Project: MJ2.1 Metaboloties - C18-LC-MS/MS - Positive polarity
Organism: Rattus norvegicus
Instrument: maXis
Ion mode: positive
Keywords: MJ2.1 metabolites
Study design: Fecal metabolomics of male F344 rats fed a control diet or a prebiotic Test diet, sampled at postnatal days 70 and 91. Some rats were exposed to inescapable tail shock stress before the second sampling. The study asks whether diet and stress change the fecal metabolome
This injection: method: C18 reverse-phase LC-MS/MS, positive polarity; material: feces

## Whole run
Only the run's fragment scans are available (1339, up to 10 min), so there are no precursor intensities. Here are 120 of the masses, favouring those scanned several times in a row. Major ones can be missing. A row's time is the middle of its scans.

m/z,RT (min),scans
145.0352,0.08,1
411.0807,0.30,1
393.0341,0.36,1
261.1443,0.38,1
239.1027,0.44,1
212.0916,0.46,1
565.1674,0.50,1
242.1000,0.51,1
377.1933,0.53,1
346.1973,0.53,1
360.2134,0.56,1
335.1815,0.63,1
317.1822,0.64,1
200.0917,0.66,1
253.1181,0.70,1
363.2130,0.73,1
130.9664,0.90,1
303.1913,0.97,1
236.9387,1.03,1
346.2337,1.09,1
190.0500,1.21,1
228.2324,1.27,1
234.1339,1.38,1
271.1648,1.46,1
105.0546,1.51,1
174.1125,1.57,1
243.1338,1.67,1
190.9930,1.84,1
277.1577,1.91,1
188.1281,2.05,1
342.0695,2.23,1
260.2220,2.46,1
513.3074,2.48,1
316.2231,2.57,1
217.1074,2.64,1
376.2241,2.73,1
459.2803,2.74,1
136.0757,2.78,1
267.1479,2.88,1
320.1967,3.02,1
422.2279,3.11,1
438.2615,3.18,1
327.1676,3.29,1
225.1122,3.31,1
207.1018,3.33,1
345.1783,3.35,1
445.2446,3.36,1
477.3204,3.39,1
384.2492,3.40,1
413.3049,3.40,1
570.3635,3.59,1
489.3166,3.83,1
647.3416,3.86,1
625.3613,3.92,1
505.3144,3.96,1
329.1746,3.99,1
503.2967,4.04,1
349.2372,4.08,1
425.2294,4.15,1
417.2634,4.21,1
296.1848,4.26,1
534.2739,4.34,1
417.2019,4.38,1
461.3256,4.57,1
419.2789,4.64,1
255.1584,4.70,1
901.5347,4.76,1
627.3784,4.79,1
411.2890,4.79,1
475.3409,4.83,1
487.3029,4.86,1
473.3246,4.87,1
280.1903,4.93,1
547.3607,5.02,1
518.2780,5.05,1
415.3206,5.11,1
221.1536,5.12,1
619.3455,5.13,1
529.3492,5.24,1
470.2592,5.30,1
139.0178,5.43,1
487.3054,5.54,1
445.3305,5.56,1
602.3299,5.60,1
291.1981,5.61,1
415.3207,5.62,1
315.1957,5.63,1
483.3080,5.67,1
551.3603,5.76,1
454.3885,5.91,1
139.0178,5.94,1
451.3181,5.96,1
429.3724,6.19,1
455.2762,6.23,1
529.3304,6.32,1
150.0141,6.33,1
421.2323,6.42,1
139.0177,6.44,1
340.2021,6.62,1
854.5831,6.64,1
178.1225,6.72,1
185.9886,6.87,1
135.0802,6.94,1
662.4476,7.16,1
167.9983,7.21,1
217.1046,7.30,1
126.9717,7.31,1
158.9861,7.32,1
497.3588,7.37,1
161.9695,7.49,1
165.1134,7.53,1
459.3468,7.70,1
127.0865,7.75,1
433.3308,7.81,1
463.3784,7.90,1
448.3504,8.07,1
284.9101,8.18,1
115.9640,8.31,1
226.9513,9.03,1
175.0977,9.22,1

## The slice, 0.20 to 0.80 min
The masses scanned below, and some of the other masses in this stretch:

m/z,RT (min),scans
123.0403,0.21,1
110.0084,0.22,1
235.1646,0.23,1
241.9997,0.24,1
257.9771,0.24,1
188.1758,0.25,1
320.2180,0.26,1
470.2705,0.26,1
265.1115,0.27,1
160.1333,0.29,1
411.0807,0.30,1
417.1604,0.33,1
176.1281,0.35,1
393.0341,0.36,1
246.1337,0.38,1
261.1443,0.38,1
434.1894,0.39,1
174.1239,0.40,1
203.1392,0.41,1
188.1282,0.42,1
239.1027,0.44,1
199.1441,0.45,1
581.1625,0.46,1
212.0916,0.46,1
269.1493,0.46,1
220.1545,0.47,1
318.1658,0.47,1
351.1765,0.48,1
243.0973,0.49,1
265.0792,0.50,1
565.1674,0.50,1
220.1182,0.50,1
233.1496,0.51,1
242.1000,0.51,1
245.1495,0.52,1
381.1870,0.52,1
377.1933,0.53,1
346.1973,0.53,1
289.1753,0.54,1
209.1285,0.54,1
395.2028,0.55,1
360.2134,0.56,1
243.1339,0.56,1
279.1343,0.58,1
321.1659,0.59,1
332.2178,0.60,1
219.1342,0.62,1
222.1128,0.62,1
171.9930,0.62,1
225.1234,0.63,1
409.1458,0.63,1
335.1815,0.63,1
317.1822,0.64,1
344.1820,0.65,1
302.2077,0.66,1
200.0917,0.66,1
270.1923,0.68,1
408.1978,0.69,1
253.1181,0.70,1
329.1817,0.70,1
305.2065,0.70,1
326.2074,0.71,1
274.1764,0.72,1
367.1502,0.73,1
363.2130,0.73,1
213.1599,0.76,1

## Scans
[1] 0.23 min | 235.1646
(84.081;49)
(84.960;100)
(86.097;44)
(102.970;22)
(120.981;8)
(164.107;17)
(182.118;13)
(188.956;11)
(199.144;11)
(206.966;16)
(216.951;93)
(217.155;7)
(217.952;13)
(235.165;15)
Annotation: Ion formula probably C10H23N2O4+. This spectrum alone may not be enough to confirm it.

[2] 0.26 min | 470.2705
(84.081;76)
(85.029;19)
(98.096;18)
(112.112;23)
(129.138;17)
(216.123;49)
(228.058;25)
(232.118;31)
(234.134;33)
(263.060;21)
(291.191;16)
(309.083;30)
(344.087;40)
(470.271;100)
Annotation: Tentatively O=C(CNCCCCNCCCNCC(=O)C(O)C(O)C(O)CO)C(O)C(O)C(O)CO or a related isomer (C19H39N3O10, [M+H]+).
Peak formulas, by exact mass:
- 84.081: C5H10N+
- 85.029: C4H5O2+
- 98.096: C6H12N+
- 112.112: C7H14N+
- 129.138: C7H17N2+
- 216.123: C10H18NO4+
- 232.118: C10H18NO5+
- 234.134: C10H20NO5+
- 291.191: C13H27N2O5+
- 470.271: precursor
Possible structures for C19H39N3O10 [M+H]+ (probability):
- O=C(CNCCCCNCCCNCC(=O)C(O)C(O)C(O)CO)C(O)C(O)C(O)CO: 0.40
- other: 0.60

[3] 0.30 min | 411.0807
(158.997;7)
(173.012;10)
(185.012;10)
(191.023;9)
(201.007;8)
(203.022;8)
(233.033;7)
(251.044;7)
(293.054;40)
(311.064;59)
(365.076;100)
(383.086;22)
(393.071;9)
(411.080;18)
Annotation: Mass differences fit CO to 383.086, CH2O2 to 365.076.

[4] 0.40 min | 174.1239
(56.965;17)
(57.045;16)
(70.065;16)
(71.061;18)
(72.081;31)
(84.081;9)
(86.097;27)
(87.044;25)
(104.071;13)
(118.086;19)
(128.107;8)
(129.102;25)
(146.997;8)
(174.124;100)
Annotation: C7H16N3O2+; most likely C7H15N3O2 as [M+H]+. No structure assigned. Likely class: Carboxylic acids and derivatives.
Peak formulas, by exact mass:
- 57.045: C2H5N2+
- 70.065: C4H8N+
- 71.061: C3H7N2+
- 72.081: C4H10N+
- 84.081: C5H10N+
- 86.097: C5H12N+
- 87.044: C4H7O2+
- 104.071: C4H10NO2+
- 118.086: C5H12NO2+
- 129.102: C6H13N2O+
- 174.124: precursor
Possible structures for C7H15N3O2 [M+H]+ (probability):
- CN=C(N)NC(C(=O)O)C(C)C (in silico): 0.05
- CN=C(NC)NCCCC(=O)O (in silico): 0.04
- NIO, CC(=N)NCCCC(N)C(=O)O: 0.04
- other: 0.87

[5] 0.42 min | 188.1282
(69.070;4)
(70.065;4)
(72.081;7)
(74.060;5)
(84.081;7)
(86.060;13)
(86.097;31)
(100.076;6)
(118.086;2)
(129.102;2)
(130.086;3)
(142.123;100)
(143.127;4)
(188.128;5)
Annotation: Likely 4-methyl-2-(2-oxopropylamino)pentanoic acid, CC(=O)CNC(CC(C)C)C(=O)O or a close isomer (C9H17NO3, [M+H]+). Likely class: Carboxylic acids and derivatives.
Peak formulas, by exact mass:
- 70.065: C4H8N+
- 72.081: C4H10N+
- 74.060: C3H8NO+
- 84.081: C5H10N+
- 86.060: C4H8NO+
- 86.097: C5H12N+
- 100.076: C5H10NO+
- 142.123: C8H16NO+
- 188.128: precursor

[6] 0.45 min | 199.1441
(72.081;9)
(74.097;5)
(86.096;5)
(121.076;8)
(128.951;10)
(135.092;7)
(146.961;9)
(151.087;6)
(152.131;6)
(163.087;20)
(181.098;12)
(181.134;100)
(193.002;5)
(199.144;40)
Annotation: C10H19N2O2+; most likely C10H18N2O2 as [M+H]+. No structure assigned.
Peak formulas, by exact mass:
- 72.081: C4H10N+
- 74.097: C4H12N+
- 86.096: C5H12N+
- 121.076: C7H9N2+
- 135.092: C8H11N2+
- 151.087: C8H11N2O+
- 181.134: C10H17N2O+
- 199.144: precursor

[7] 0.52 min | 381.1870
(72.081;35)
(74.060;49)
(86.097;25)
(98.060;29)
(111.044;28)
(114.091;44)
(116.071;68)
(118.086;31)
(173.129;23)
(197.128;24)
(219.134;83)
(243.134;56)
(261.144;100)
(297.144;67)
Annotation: C15H29N2O9+; most likely C15H28N2O9 as [M+H]+. No structure assigned.
Peak formulas, by exact mass:
- 72.081: C4H10N+
- 74.060: C3H8NO+
- 86.097: C5H12N+
- 98.060: C5H8NO+
- 111.044: C6H7O2+
- 114.091: C6H12NO+
- 116.071: C5H10NO2+
- 118.086: C5H12NO2+
- 173.129: C8H17N2O2+
- 197.128: C10H17N2O2+
- 219.134: C9H19N2O4+
- 243.134: C11H19N2O4+
- 261.144: C11H21N2O5+
- 297.144: C14H21N2O5+

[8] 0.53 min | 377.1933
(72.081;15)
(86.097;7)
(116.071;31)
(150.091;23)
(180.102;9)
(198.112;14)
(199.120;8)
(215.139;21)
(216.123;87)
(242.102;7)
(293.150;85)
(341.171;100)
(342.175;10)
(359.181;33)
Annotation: C16H29N2O8+; most likely C16H28N2O8 as [M+H]+. No structure assigned.
Peak formulas, by exact mass:
- 72.081: C4H10N+
- 86.097: C5H12N+
- 116.071: C5H10NO2+
- 150.091: C9H12NO+
- 180.102: C10H14NO2+
- 198.112: C10H16NO3+
- 215.139: C10H19N2O3+
- 216.123: C10H18NO4+
- 242.102: C11H16NO5+
- 293.150: C15H21N2O4+
- 341.171: C16H25N2O6+
- 359.181: C16H27N2O7+
Possible structures for C16H28N2O8 [M+H]+ (probability):
- CC(C)C(NCC(=O)C(O)C(O)C(O)CO)C(=O)N1CCCC1C(=O)O (in silico): 0.09
- CC(C)C(NCC1(O)OC(CO)C(O)C1O)C(=O)N1CCCC1C(=O)O (in silico): 0.05
- other: 0.86

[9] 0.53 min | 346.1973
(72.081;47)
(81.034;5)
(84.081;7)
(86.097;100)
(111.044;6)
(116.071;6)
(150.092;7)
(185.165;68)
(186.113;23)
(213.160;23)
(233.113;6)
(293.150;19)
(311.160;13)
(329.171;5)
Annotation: C15H28N3O6+; most likely C15H27N3O6 as [M+H]+. No structure assigned.
Peak formulas, by exact mass:
- 72.081: C4H10N+
- 81.034: C5H5O+
- 84.081: C5H10N+
- 86.097: C5H12N+
- 111.044: C6H7O2+
- 116.071: C5H10NO2+
- 150.092: C9H12NO+
- 185.165: C10H21N2O+
- 186.113: C9H16NO3+
- 213.160: C11H21N2O2+
- 233.113: C9H17N2O5+
- 293.150: C15H21N2O4+
- 311.160: C15H23N2O5+
- 329.171: C15H25N2O6+
Possible structures for C15H27N3O6 [M+H]+ (probability):
- Val-Leu-Asp, CC(C)CC(NC(=O)C(N)C(C)C)C(=O)NC(CC(=O)O)C(=O)O: 0.07
- Val-Ile-Asp, CCC(C)C(NC(=O)C(N)C(C)C)C(=O)NC(CC(=O)O)C(=O)O: 0.04
- other: 0.89

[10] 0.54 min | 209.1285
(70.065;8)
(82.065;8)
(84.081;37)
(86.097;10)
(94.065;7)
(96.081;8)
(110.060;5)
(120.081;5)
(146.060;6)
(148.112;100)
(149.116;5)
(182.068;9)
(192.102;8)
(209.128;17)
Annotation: Ion formula C11H17N2O2+; adduct and structure open.
Peak formulas, by exact mass:
- 70.065: C4H8N+
- 82.065: C5H8N+
- 84.081: C5H10N+
- 86.097: C5H12N+
- 94.065: C6H8N+
- 96.081: C6H10N+
- 110.060: C6H8NO+
- 120.081: C8H10N+
- 146.060: C9H8NO+
- 148.112: C10H14N+
- 192.102: C11H14NO2+
- 209.128: precursor

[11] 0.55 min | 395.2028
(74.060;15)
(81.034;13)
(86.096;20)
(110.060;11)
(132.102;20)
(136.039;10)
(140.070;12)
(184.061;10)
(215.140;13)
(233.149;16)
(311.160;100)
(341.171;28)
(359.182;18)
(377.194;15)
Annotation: C16H31N2O9+; most likely C16H30N2O9 as [M+H]+. No structure assigned.
Peak formulas, by exact mass:
- 74.060: C3H8NO+
- 81.034: C5H5O+
- 86.096: C5H12N+
- 110.060: C6H8NO+
- 132.102: C6H14NO2+
- 136.039: C7H6NO2+
- 140.070: C7H10NO2+
- 184.061: C8H10NO4+
- 215.140: C10H19N2O3+
- 233.149: C10H21N2O4+
- 311.160: C15H23N2O5+
- 341.171: C16H25N2O6+
- 359.182: C16H27N2O7+

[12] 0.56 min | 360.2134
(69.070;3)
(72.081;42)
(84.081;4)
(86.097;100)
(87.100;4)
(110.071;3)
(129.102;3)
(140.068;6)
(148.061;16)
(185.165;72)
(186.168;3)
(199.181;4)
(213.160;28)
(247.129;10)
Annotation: C16H30N3O6+; most likely C16H29N3O6 as [M+H]+. No structure assigned. Likely class: Polypeptides.
Peak formulas, by exact mass:
- 72.081: C4H10N+
- 84.081: C5H10N+
- 86.097: C5H12N+
- 148.061: C5H10NO4+
- 185.165: C10H21N2O+
- 213.160: C11H21N2O2+
- 247.129: C10H19N2O5+
Possible structures for C16H29N3O6 [M+H]+ (probability):
- Ile-Val-Glu, CCC(C)C(N)C(=O)NC(C(=O)NC(CCC(=O)O)C(=O)O)C(C)C: 0.48
- Leu-Val-Glu, CC(C)CC(N)C(=O)NC(C(=O)NC(CCC(=O)O)C(=O)O)C(C)C: 0.06
- Val-Ile-Glu, CCC(C)C(NC(=O)C(N)C(C)C)C(=O)NC(CCC(=O)O)C(=O)O: 0.04
- other: 0.42

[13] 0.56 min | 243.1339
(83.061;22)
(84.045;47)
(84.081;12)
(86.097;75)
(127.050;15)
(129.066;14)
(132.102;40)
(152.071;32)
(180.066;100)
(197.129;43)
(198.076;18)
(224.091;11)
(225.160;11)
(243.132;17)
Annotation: Ion formula C11H19N2O4+; adduct and structure open.
Peak formulas, by exact mass:
- 83.061: C4H7N2+
- 84.045: C4H6NO+
- 84.081: C5H10N+
- 86.097: C5H12N+
- 127.050: C5H7N2O2+
- 129.066: C5H9N2O2+
- 132.102: C6H14NO2+
- 152.071: C8H10NO2+
- 180.066: C9H10NO3+
- 197.129: C10H17N2O2+
- 198.076: C9H12NO4+
- 243.132: precursor

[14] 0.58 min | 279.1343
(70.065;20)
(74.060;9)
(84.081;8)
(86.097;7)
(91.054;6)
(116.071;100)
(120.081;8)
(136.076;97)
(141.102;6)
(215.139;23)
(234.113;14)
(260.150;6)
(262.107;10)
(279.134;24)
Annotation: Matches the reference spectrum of tyrosyl-proline. Formula C14H18N2O4, ion [M+H]+, structure NC(Cc1ccc(O)cc1)C(=O)N1CCCC1C(=O)O.
Peak formulas, by exact mass:
- 70.065: C4H8N+ pyrrolinium (proline/pyrrolidine immonium)
- 84.081: C5H10N+
- 86.097: C5H12N+
- 91.054: C7H7+ benzyl/tropylium
- 116.071: C5H10NO2+ (piece *N1CCCC1C(=O)O)
- 120.081: C8H10N+ phenylalanine immonium
- 136.076: C8H10NO+ tyrosine immonium
- 234.113: C13H16NO3+
- 262.107: C14H16NO4+
- 279.134: precursor

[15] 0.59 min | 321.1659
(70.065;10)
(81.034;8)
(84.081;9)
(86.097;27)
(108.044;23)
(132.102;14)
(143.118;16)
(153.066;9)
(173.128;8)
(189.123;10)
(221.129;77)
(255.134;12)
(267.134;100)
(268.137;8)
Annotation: C13H25N2O7+; most likely C13H24N2O7 as [M+H]+. No structure assigned.
Peak formulas, by exact mass:
- 70.065: C4H8N+
- 81.034: C5H5O+
- 84.081: C5H10N+
- 86.097: C5H12N+
- 108.044: C6H6NO+
- 132.102: C6H14NO2+
- 143.118: C7H15N2O+
- 153.066: C7H9N2O2+
- 173.128: C8H17N2O2+
- 189.123: C8H17N2O3+
- 221.129: C12H17N2O2+
- 255.134: C12H19N2O4+
- 267.134: C13H19N2O4+

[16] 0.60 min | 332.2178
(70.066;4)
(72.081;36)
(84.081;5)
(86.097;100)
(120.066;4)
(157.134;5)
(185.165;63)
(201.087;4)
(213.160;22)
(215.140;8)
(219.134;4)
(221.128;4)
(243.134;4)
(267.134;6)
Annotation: C15H30N3O5+; most likely C15H29N3O5 as [M+H]+. No structure assigned.
Peak formulas, by exact mass:
- 72.081: C4H10N+
- 84.081: C5H10N+
- 86.097: C5H12N+
- 120.066: C4H10NO3+
- 157.134: C8H17N2O+
- 185.165: C10H21N2O+
- 213.160: C11H21N2O2+
- 215.140: C10H19N2O3+
- 221.128: C12H17N2O2+
Possible structures for C15H29N3O5 [M+H]+ (probability):
- Leu-Val-Thr, CC(C)CC(N)C(=O)NC(C(=O)NC(C(=O)O)C(C)O)C(C)C: 0.09
- Ile-Val-Thr, CCC(C)C(N)C(=O)NC(C(=O)NC(C(=O)O)C(C)O)C(C)C: 0.03
- other: 0.88

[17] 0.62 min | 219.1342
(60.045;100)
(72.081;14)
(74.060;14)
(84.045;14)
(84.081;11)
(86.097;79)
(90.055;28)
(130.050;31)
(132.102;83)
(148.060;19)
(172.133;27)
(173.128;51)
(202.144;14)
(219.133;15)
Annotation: C9H19N2O4+; most likely C9H18N2O4 as [M+H]+. No structure assigned.
Peak formulas, by exact mass:
- 60.045: C2H6NO+
- 72.081: C4H10N+
- 74.060: C3H8NO+
- 84.045: C4H6NO+
- 84.081: C5H10N+
- 86.097: C5H12N+
- 90.055: C3H8NO2+
- 130.050: C5H8NO3+
- 132.102: C6H14NO2+
- 148.060: C5H10NO4+
- 173.128: C8H17N2O2+
- 219.133: precursor

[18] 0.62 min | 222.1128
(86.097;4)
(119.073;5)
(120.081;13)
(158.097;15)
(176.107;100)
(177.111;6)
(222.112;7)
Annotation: Tentatively 2-(2-oxopropylamino)-3-phenylpropanoic acid, CC(=O)CNC(Cc1ccccc1)C(=O)O (C12H15NO3, [M+H]+).
Peak formulas, by exact mass:
- 120.081: C8H10N+
- 158.097: C11H12N+
- 176.107: C11H14NO+
- 222.112: precursor
Possible structures for C12H15NO3 [M+H]+ (probability):
- 2-(2-oxopropylamino)-3-phenylpropanoic acid, CC(=O)CNC(Cc1ccccc1)C(=O)O: 0.54
- other: 0.46

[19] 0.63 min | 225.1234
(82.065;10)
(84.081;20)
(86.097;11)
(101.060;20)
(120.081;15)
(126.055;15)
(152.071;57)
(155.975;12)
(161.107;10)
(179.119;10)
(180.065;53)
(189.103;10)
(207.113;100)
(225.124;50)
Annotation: C11H17N2O3+; most likely C11H16N2O3 as [M+H]+. No structure assigned.
Peak formulas, by exact mass:
- 82.065: C5H8N+
- 84.081: C5H10N+
- 86.097: C5H12N+
- 101.060: C5H9O2+
- 120.081: C8H10N+
- 126.055: C6H8NO2+
- 152.071: C8H10NO2+
- 161.107: C10H13N2+
- 179.119: C10H15N2O+
- 180.065: C9H10NO3+
- 189.103: C11H13N2O+
- 207.113: C11H15N2O2+
- 225.124: precursor

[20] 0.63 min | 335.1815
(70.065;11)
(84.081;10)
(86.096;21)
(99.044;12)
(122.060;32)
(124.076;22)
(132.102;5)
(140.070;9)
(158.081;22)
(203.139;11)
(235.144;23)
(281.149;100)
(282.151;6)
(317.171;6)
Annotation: C14H27N2O7+; most likely C14H26N2O7 as [M+H]+. No structure assigned.
Peak formulas, by exact mass:
- 70.065: C4H8N+
- 84.081: C5H10N+
- 86.096: C5H12N+
- 99.044: C5H7O2+
- 122.060: C7H8NO+
- 124.076: C7H10NO+
- 132.102: C6H14NO2+
- 140.070: C7H10NO2+
- 158.081: C7H12NO3+
- 203.139: C9H19N2O3+
- 235.144: C13H19N2O2+
- 281.149: C14H21N2O4+
- 317.171: C14H25N2O6+

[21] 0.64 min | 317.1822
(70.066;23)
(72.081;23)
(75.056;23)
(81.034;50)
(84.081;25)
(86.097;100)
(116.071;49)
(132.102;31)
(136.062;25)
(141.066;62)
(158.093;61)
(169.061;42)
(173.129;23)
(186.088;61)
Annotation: C13H25N4O5+; most likely C13H24N4O5 as [M+H]+. No structure assigned.
Peak formulas, by exact mass:
- 70.066: C4H8N+
- 72.081: C4H10N+
- 75.056: C2H7N2O+
- 81.034: C5H5O+
- 84.081: C5H10N+
- 86.097: C5H12N+
- 116.071: C5H10NO2+
- 132.102: C6H14NO2+
- 141.066: C6H9N2O2+
- 158.093: C6H12N3O2+
- 169.061: C7H9N2O3+
- 173.129: C8H17N2O2+
- 186.088: C7H12N3O3+
Possible structures for C13H24N4O5 [M+H]+ (probability):
- Asn-Ala-Ile, CCC(C)C(NC(=O)C(C)NC(=O)C(N)CC(N)=O)C(=O)O: 0.11
- Asn-Ala-Leu, CC(C)CC(NC(=O)C(C)NC(=O)C(N)CC(N)=O)C(=O)O: 0.11
- other: 0.78

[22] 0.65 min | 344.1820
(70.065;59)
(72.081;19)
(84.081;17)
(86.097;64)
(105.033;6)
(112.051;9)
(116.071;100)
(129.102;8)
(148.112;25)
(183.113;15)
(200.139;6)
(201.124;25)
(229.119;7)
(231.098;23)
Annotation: C15H26N3O6+; most likely C15H25N3O6 as [M+H]+. No structure assigned. Likely class: Polypeptides.
Peak formulas, by exact mass:
- 70.065: C4H8N+
- 72.081: C4H10N+
- 84.081: C5H10N+
- 86.097: C5H12N+
- 105.033: C7H5O+
- 112.051: C4H6N3O+
- 116.071: C5H10NO2+
- 129.102: C6H13N2O+
- 148.112: C10H14N+
- 183.113: C9H15N2O2+
- 200.139: C9H18N3O2+
- 201.124: C9H17N2O3+
- 229.119: C10H17N2O4+
- 231.098: C9H15N2O5+
Possible structures for C15H25N3O6 [M+H]+ (probability):
- Ile-Asp-Pro, CCC(C)C(N)C(=O)NC(CC(=O)O)C(=O)N1CCCC1C(=O)O: 0.49
- Leu-Asp-Pro, CC(C)CC(N)C(=O)NC(CC(=O)O)C(=O)N1CCCC1C(=O)O: 0.11
- other: 0.40

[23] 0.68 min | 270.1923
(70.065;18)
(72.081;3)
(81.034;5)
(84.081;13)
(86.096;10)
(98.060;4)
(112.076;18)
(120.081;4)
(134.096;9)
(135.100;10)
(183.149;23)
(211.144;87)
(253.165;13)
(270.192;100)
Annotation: C12H24N5O2+; most likely C12H23N5O2 as [M+H]+. No structure assigned. Likely class: Carboxylic acids and derivatives.
Peak formulas, by exact mass:
- 70.065: C4H8N+
- 81.034: C5H5O+
- 84.081: C5H10N+
- 86.096: C5H12N+
- 98.060: C5H8NO+
- 112.076: C6H10NO+
- 120.081: C8H10N+
- 134.096: C9H12N+
- 183.149: C10H19N2O+
- 211.144: C11H19N2O2+
- 270.192: precursor
Possible structures for C12H23N5O2 [M+H]+ (probability):
- cyclo(L-Leu-Arg), CC(C)CC1NC(=O)C(CCCNC(=N)N)NC1=O: 0.19
- CCC(C)C1NC(=O)C(CCCNC(=N)N)NC1=O (in silico): 0.07
- other: 0.74

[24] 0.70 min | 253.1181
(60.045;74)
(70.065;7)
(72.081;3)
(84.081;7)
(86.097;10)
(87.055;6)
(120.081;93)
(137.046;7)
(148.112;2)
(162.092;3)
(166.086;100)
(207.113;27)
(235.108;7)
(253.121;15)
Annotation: Putatively Ser-phe (C12H16N2O4, [M+H]+): NC(CO)C(=O)NC(Cc1ccccc1)C(=O)O A positional isomer or stereoisomer could give the same spectrum.
Peak formulas, by exact mass:
- 60.045: C2H6NO+
- 70.065: C4H8N+
- 72.081: C4H10N+
- 84.081: C5H10N+
- 86.097: C5H12N+
- 87.055: C3H7N2O+
- 120.081: C8H10N+ phenylalanine immonium
- 162.092: C10H12NO+
- 166.086: C9H12NO2+ (piece *NC(Cc1ccccc1)C(=O)O)
- 207.113: C11H15N2O2+
- 235.108: C12H15N2O3+
- 253.121: precursor

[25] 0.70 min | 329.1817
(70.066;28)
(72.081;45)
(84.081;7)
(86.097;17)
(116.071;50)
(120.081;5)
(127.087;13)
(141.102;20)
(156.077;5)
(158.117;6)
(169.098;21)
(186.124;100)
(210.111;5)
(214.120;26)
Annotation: Tentatively Asn-Val-Pro, CC(C)C(NC(=O)C(N)CC(N)=O)C(=O)N1CCCC1C(=O)O or a related isomer (C14H24N4O5, [M+H]+).
Peak formulas, by exact mass:
- 70.066: C4H8N+
- 72.081: C4H10N+
- 84.081: C5H10N+
- 86.097: C5H12N+
- 116.071: C5H10NO2+
- 120.081: C8H10N+
- 127.087: C6H11N2O+
- 141.102: C7H13N2O+
- 156.077: C6H10N3O2+
- 158.117: C8H16NO2+
- 169.098: C8H13N2O2+
- 186.124: C8H16N3O2+

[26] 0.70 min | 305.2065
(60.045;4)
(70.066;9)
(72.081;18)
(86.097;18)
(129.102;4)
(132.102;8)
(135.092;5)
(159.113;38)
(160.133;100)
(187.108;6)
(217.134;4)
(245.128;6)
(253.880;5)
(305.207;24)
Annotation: Candidate ion formulas, none certain: C14H29N2O5+, score 0.27. Low-mass fragments fit 160.133 C8H18NO2+, 159.113 C7H15N2O2+, 135.092 C8H11N2+, 132.102 C6H14NO2+, 86.097 C5H12N+, 72.081 C4H10N+, 70.066 C4H8N+.

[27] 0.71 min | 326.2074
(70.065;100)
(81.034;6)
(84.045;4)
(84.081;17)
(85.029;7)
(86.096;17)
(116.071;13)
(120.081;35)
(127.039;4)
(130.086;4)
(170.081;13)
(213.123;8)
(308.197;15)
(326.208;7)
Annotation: C16H28N3O4+; most likely C16H27N3O4 as [M+H]+. No structure assigned.
Peak formulas, by exact mass:
- 70.065: C4H8N+
- 81.034: C5H5O+
- 84.081: C5H10N+
- 85.029: C4H5O2+
- 86.096: C5H12N+
- 116.071: C5H10NO2+
- 120.081: C8H10N+
- 170.081: C8H12NO3+
- 213.123: C10H17N2O3+
- 308.197: C16H26N3O3+
- 326.208: precursor
Possible structures for C16H27N3O4 [M+H]+ (probability):
- Ile-Pro-Pro, CCC(C)C(N)C(=O)N1CCCC1C(=O)N1CCCC1C(=O)O: 0.18
- Leu-Pro-Pro, CC(C)CC(N)C(=O)N1CCCC1C(=O)N1CCCC1C(=O)O: 0.11
- Pro-Ile-Pro, CCC(C)C(NC(=O)C1CCCN1)C(=O)N1CCCC1C(=O)O: 0.03
- other: 0.68

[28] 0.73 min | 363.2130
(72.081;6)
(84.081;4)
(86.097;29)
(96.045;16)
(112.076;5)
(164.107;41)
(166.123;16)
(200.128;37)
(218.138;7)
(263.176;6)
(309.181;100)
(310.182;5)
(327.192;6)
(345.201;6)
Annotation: C16H31N2O7+; most likely C16H30N2O7 as [M+H]+. No structure assigned.
Peak formulas, by exact mass:
- 72.081: C4H10N+
- 84.081: C5H10N+
- 86.097: C5H12N+
- 96.045: C5H6NO+
- 112.076: C6H10NO+
- 164.107: C10H14NO+
- 166.123: C10H16NO+
- 200.128: C10H18NO3+
- 218.138: C10H20NO4+
- 263.176: C15H23N2O2+
- 309.181: C16H25N2O4+
- 327.192: C16H27N2O5+
- 345.201: C16H29N2O6+

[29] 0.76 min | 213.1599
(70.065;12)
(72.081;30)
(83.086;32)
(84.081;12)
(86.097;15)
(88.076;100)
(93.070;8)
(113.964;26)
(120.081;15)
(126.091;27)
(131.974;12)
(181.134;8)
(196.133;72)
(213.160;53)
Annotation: Ion formula C11H21N2O2+; adduct and structure open.
Peak formulas, by exact mass:
- 70.065: C4H8N+
- 72.081: C4H10N+
- 83.086: C6H11+
- 84.081: C5H10N+
- 86.097: C5H12N+
- 88.076: C4H10NO+
- 93.070: C7H9+
- 120.081: C8H10N+
- 126.091: C7H12NO+
- 181.134: C10H17N2O+
- 196.133: C11H18NO2+
- 213.160: precursor

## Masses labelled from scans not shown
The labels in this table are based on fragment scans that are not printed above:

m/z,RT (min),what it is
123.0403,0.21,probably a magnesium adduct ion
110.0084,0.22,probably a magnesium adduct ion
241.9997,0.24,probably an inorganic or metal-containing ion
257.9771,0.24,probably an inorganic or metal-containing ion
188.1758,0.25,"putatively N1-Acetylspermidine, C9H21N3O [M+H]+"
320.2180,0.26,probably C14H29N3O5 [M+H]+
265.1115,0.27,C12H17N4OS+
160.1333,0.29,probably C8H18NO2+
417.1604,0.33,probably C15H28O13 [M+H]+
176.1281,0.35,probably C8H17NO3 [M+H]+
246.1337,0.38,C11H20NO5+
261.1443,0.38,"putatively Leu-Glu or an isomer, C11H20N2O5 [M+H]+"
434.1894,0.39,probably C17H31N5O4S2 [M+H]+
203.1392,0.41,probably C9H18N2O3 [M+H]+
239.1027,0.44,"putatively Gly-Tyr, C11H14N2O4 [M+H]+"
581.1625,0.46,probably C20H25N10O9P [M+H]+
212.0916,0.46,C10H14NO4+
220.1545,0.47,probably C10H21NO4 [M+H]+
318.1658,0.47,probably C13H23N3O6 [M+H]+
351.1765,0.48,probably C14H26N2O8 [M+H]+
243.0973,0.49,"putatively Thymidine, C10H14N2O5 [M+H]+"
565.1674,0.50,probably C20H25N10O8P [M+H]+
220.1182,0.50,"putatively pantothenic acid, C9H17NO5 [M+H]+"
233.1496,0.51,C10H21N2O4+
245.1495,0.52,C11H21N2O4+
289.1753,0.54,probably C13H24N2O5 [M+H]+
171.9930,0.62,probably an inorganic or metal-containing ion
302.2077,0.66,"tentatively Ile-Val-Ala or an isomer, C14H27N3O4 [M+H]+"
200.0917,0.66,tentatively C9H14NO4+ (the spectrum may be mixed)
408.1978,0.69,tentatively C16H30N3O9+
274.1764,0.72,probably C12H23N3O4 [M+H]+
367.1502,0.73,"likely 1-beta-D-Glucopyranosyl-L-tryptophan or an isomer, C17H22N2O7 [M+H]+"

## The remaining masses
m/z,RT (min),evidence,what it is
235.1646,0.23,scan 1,tentatively C10H23N2O4+
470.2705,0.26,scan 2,"tentatively O=C(CNCCCCNCCCNCC(=O)C(O)C(O)C(O)CO)C(O)C(O)C(O)CO or an isomer, C19H39N3O10 [M+H]+"
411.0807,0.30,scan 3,unknown
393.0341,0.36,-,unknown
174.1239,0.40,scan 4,probably C7H15N3O2 [M+H]+
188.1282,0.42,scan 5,"likely 4-methyl-2-(2-oxopropylamino)pentanoic acid or an isomer, C9H17NO3 [M+H]+"
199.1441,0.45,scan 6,probably C10H18N2O2 [M+H]+
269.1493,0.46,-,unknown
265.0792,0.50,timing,probably [M+Na]+ of the molecule that gives 243.0973 (putatively Thymidine)
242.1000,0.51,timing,probably [M+Na]+ of the molecule that gives 220.1182 (putatively pantothenic acid)
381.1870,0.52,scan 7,probably C15H28N2O9 [M+H]+
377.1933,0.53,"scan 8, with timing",probably [M+H-H2O]+ of the molecule that gives 395.2028 (C16H30N2O9)
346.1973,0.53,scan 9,probably C15H27N3O6 [M+H]+
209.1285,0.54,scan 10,C11H17N2O2+
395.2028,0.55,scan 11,probably C16H30N2O9 [M+H]+
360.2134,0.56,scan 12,probably C16H29N3O6 [M+H]+
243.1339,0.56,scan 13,C11H19N2O4+
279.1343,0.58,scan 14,"putatively tyrosyl-proline, C14H18N2O4 [M+H]+"
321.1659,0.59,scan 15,probably C13H24N2O7 [M+H]+
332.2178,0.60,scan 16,probably C15H29N3O5 [M+H]+
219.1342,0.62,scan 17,probably C9H18N2O4 [M+H]+
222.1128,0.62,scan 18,"tentatively 2-(2-oxopropylamino)-3-phenylpropanoic acid, C12H15NO3 [M+H]+"
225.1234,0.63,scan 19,probably C11H16N2O3 [M+H]+
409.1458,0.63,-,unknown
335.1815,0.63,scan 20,probably C14H26N2O7 [M+H]+
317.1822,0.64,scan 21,probably C13H24N4O5 [M+H]+
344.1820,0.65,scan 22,probably C15H25N3O6 [M+H]+
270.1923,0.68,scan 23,probably C12H23N5O2 [M+H]+
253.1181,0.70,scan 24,"putatively Ser-phe, C12H16N2O4 [M+H]+"
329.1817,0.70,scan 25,"tentatively Asn-Val-Pro or an isomer, C14H24N4O5 [M+H]+"
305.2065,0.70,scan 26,unknown
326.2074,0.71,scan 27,probably C16H27N3O4 [M+H]+
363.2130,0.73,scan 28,probably C16H30N2O7 [M+H]+
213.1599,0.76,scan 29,C11H21N2O2+

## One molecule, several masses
- At 0.49 min, 2 masses probably come from one molecule, putatively Thymidine (C10H14N2O5): 243.0973 [M+H]+ and 265.0792 [M+Na]+.
- At 0.50 min, 2 masses probably come from one molecule, putatively pantothenic acid (C9H17NO5): 220.1182 [M+H]+ and 242.1000 [M+Na]+.
- At 0.55 min, 2 masses probably come from one molecule, C16H30N2O9: 395.2028 [M+H]+ and 377.1933 [M+H-H2O]+.